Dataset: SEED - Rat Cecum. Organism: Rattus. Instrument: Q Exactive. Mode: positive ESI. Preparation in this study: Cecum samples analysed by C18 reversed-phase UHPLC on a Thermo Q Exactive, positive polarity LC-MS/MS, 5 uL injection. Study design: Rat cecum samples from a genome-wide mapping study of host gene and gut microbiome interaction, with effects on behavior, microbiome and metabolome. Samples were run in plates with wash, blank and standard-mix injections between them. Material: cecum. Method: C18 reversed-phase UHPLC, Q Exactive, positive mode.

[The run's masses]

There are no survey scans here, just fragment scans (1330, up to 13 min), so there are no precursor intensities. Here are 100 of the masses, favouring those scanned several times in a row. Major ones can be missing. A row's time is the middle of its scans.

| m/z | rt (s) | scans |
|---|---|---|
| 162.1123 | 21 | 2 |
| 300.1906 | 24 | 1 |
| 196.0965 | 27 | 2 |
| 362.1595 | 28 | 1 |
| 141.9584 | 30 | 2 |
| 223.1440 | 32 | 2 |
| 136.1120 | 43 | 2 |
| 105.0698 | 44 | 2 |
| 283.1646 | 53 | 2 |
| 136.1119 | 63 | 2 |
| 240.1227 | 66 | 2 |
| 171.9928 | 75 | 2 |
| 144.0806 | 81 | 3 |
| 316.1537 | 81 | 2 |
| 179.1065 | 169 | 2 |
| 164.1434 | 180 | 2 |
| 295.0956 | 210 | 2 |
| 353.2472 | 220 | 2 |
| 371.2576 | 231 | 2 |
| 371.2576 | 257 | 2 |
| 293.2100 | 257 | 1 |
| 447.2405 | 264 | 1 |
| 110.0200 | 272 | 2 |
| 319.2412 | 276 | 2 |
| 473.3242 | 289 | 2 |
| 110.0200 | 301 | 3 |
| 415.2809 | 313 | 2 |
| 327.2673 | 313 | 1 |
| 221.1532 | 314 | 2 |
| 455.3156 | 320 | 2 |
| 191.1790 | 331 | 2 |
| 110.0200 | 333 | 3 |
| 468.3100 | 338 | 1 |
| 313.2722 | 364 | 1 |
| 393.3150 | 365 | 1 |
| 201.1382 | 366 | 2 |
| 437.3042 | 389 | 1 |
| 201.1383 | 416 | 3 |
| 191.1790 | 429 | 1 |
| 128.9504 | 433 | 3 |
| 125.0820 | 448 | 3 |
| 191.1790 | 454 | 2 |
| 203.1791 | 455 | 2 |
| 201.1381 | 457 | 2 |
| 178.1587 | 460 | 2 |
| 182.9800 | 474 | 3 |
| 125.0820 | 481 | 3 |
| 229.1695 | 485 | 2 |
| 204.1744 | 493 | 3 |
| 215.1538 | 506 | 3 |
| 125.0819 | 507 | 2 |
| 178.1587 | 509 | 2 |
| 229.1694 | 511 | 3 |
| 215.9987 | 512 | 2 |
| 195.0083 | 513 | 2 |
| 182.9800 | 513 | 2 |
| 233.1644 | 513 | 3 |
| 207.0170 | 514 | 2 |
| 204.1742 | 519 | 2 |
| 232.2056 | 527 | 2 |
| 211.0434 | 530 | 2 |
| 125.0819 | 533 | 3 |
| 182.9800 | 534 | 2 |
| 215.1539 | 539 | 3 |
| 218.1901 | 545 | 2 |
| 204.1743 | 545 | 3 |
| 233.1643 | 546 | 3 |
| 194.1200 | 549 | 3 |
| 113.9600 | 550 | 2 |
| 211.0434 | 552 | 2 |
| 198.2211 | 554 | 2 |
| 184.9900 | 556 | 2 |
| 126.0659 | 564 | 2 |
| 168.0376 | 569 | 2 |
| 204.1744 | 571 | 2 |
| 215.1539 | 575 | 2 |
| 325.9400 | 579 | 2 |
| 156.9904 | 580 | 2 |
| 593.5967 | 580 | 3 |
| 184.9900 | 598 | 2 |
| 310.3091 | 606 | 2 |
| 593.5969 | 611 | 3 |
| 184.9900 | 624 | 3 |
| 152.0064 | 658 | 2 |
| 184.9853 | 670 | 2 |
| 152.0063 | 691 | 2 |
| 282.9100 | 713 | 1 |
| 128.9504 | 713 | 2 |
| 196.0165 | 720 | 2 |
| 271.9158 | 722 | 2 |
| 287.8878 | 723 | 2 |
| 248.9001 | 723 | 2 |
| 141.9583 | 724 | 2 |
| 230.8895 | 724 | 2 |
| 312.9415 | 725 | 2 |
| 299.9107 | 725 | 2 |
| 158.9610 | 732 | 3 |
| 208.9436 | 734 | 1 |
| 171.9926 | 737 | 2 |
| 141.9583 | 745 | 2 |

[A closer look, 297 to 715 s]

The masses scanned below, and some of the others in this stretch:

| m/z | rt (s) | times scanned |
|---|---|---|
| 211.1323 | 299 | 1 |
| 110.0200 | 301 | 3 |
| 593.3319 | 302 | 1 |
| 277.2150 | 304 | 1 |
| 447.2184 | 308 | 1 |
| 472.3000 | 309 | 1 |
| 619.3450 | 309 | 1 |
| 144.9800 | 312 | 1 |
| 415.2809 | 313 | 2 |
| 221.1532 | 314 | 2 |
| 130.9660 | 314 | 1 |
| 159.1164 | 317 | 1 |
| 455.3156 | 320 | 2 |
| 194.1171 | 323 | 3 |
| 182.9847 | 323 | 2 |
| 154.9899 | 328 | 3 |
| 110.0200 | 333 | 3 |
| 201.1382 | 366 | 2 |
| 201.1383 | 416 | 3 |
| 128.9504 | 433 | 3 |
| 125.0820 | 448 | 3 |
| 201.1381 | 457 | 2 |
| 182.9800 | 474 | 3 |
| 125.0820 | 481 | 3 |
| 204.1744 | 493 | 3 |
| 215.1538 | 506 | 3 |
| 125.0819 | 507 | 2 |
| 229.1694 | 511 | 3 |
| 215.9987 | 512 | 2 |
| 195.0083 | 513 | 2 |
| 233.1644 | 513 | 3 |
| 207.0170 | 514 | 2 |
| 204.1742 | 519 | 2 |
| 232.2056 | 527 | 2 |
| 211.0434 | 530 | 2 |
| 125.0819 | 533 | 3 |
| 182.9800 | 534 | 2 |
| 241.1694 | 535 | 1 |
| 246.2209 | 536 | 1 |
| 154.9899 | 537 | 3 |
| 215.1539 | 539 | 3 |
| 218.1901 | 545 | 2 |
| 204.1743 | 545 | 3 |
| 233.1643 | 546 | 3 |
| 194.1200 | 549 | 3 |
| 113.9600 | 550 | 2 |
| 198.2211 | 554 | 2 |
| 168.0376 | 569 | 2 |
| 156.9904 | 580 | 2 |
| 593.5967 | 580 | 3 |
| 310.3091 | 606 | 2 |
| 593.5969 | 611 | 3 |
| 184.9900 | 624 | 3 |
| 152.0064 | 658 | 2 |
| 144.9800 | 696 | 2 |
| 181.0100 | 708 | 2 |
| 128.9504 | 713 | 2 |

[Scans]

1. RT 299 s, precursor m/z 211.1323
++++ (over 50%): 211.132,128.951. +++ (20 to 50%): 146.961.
Best ion formula, uncertain: C12H19O3+. A better scan would help confirm this.

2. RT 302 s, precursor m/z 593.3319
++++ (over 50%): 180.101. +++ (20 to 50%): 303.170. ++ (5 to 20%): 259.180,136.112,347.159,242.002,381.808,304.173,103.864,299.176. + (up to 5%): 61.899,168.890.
[M+H]+ of C33H44N4O6; best candidate, uncertain: Urobilinogen, CCC1=C(C)C(Cc2[nH]c(Cc3[nH]c(CC4NC(=O)C(C)=C4CC)c(C)c3CCC(=O)O)c(CCC(=O)O)c2C)NC1=O. (p = 0.58).
Peaks: 136.112: C9H14N+; 180.101: C10H14NO2+; 259.180: C16H23N2O+; 303.170: C17H23N2O3+; 347.159: C18H23N2O5+
Candidates for C33H44N4O6 [M+H]+, with the chance of each: Urobilinogen, CCC1=C(C)C(Cc2[nH]c(Cc3[nH]c(CC4NC(=O)C(C)=C4CC)c(C)c3CCC(=O)O)c(CCC(=O)O)c2C)NC1=O 0.58; CCC1=C(C)C(Cc2[nH]c(Cc3[nH]c(CC4NC(=O)C(CC)=C4C)c(C)c3CCC(=O)O)c(CCC(=O)O)c2C)NC1=O 0.08; not listed 0.34

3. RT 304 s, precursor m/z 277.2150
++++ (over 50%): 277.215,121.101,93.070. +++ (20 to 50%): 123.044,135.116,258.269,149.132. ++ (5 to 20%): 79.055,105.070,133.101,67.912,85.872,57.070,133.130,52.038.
Best ion formula, uncertain: C18H29O2+. (p = 0.85).
Peaks: 57.070: C4H9+; 79.055: C6H7+; 93.070: C7H9+; 105.070: C8H9+; 121.101: C9H13+; 123.044: C7H7O2+; 133.101: C10H13+; 135.116: C10H15+; 149.132: C11H17+; 277.215: precursor

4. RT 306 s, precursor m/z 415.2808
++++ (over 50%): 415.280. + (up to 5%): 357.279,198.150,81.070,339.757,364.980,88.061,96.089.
Ion C24H40NaO4+, likely [M+Na]+ of C24H40O4; structure open.

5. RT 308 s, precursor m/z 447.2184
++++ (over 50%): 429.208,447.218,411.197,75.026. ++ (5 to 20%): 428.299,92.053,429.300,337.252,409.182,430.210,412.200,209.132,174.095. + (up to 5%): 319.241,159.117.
Losses from the precursor: H2O to 429.208, 2 H2O to 411.197. Candidate ion formulas, none certain: C25H35O5S+ 0.23.

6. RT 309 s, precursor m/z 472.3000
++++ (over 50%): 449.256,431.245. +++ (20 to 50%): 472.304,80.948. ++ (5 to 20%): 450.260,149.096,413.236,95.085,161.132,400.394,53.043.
By mass alone: 161.132 C12H17+, 149.096 C10H13O+, 95.085 C7H11+.

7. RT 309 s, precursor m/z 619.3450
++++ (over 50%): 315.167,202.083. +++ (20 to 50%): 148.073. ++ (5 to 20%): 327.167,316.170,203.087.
Likely Stercobilinogen, CCC1C(=O)NC(Cc2[nH]c(Cc3[nH]c(CC4NC(=O)C(C)C4CC)c(C)c3CCC(=O)O)c(CCC(=O)O)c2C)C1C (C33H48N4O6, [M+Na]+). (p = 0.77).
Peaks: 148.073: C7H11NNaO+; 202.083: C10H13NNaO2+; 327.167: C17H24N2NaO3+
Candidates for C33H48N4O6 [M+Na]+, with the chance of each: Stercobilinogen, CCC1C(=O)NC(Cc2[nH]c(Cc3[nH]c(CC4NC(=O)C(C)C4CC)c(C)c3CCC(=O)O)c(CCC(=O)O)c2C)C1C 0.77; not listed 0.23

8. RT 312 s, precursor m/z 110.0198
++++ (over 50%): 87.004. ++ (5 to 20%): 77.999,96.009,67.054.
Reads as inorganic or metal-containing ion. A better scan would help confirm this. (p = 0.90)

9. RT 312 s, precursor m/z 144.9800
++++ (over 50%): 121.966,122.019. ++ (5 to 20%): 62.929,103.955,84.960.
Reads as inorganic or metal-containing ion. (p = 0.80)

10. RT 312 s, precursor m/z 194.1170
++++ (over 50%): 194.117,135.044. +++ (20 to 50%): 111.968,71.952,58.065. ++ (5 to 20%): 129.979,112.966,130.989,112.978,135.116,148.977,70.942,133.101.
Ion C11H16NO2+, likely [M]+ of C11H16NO2; structure open. (p = 0.73).
Peaks: 58.065: C3H8N+; 133.101: C10H13+ loss of CH3NO2; 135.044: C8H7O2+ loss of C3H9N; 135.116: C10H15+ loss of CHNO2; 194.117: precursor
Candidates for C11H16NO2 [M]+, with the chance of each: (4-carboxyphenyl)methyl-trimethylazanium, C[N+](C)(C)Cc1ccc(C(=O)O)cc1 0.53; not listed 0.47

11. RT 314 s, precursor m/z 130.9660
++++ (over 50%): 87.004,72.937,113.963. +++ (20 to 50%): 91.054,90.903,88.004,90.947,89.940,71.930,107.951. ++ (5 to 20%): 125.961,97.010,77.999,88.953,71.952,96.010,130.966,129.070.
Reads as inorganic or metal-containing ion. (p = 0.80)

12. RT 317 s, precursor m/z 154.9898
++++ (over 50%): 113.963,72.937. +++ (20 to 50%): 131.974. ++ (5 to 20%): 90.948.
Reads as inorganic or metal-containing ion. (p = 0.80)

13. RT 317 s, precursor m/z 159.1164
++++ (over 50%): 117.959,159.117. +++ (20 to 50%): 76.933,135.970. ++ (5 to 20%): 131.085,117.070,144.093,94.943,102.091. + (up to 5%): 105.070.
The ion is C12H15+. A better scan would help confirm this. Much of the strong signal is not assigned to this ion.

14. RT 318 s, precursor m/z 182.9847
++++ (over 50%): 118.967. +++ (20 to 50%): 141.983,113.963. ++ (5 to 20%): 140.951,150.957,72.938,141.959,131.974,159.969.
Reads as inorganic or metal-containing ion. (p = 0.80)

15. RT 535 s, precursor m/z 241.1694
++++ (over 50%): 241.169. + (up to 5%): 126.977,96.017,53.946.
Best ion formula, uncertain: C16H21N2+.

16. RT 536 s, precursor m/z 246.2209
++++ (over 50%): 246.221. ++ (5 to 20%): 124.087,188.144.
The ion is C17H28N+. A better scan would help confirm this.

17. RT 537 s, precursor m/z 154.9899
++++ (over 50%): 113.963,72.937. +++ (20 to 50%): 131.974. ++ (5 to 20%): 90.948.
Reads as inorganic or metal-containing ion. (p = 0.80)

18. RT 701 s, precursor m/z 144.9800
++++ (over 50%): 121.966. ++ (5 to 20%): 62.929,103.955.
Reads as inorganic or metal-containing ion. A better scan would help confirm this. (p = 0.77)

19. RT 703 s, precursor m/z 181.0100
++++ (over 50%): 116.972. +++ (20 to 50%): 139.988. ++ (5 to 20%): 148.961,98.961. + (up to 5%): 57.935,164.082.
Reads as inorganic or metal-containing ion. (p = 0.80)

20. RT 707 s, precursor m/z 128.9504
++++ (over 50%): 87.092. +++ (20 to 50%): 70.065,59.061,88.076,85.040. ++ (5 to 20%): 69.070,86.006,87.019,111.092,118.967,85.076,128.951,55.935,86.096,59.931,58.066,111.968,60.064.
Reads as inorganic or metal-containing ion. A better scan would help confirm this. (p = 0.78)

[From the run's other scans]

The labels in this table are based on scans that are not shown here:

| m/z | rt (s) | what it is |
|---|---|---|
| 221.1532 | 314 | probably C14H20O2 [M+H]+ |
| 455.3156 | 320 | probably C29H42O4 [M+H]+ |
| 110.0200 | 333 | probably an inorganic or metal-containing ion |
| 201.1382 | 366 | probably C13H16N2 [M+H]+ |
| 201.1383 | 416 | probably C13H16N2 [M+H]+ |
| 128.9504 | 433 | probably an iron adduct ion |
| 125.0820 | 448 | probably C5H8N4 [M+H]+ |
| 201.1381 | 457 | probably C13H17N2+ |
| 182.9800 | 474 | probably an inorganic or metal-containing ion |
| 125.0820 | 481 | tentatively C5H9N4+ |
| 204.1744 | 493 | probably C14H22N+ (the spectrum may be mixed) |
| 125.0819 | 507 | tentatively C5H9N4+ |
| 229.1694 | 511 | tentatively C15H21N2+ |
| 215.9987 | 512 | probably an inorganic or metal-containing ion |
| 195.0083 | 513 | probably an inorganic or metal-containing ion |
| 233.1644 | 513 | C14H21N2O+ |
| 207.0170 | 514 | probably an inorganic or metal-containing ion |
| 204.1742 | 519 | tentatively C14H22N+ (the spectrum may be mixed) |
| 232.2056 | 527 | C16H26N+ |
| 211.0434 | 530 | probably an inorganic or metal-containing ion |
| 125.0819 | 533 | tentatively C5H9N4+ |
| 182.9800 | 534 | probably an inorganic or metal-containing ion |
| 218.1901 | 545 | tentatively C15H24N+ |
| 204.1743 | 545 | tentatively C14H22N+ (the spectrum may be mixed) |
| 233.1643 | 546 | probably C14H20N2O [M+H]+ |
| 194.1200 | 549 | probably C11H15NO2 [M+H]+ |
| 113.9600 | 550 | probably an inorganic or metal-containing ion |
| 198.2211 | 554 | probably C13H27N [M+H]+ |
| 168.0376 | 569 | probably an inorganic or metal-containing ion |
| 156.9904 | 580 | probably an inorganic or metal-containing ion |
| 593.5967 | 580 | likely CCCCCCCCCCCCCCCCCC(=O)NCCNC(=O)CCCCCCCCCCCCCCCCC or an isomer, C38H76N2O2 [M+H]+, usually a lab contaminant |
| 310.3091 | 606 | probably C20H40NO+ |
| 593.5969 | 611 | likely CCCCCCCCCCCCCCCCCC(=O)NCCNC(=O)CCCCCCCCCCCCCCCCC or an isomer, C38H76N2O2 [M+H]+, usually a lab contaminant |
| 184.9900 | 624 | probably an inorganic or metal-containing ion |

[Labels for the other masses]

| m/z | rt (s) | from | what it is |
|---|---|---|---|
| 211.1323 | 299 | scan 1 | tentatively C12H19O3+ |
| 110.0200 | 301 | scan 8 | probably an inorganic or metal-containing ion |
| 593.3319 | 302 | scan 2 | tentatively Urobilinogen, C33H44N4O6 [M+H]+ |
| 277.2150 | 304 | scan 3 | tentatively C18H29O2+ |
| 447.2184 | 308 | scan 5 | unknown |
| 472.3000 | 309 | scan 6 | unknown |
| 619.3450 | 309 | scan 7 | likely Stercobilinogen, C33H48N4O6 [M+Na]+ |
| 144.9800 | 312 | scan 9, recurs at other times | probably an inorganic or metal-containing ion (perhaps background, or a peak's tail) |
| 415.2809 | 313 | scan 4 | probably C24H40O4 [M+Na]+ |
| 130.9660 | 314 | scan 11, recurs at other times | probably an inorganic or metal-containing ion (perhaps background, or a peak's tail) |
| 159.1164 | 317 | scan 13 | probably C12H15+ (the spectrum may be mixed) |
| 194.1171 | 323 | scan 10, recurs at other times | probably C11H16NO2 [M]+ (perhaps background, or a peak's tail) |
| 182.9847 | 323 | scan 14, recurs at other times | probably an inorganic or metal-containing ion (perhaps background, or a peak's tail) |
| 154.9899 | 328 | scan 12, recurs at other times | probably an inorganic or metal-containing ion (perhaps background, or a peak's tail) |
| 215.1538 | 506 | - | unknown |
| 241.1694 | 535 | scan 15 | tentatively C16H21N2+ |
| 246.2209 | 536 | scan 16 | probably C17H28N+ |
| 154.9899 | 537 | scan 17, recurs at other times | probably an inorganic or metal-containing ion (perhaps background, or a peak's tail) |
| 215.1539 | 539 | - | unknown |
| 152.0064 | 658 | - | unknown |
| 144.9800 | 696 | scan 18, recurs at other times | probably an inorganic or metal-containing ion (perhaps background, or a peak's tail) |
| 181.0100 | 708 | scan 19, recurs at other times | probably an inorganic or metal-containing ion (perhaps background, or a peak's tail) |
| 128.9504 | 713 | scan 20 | probably an inorganic or metal-containing ion |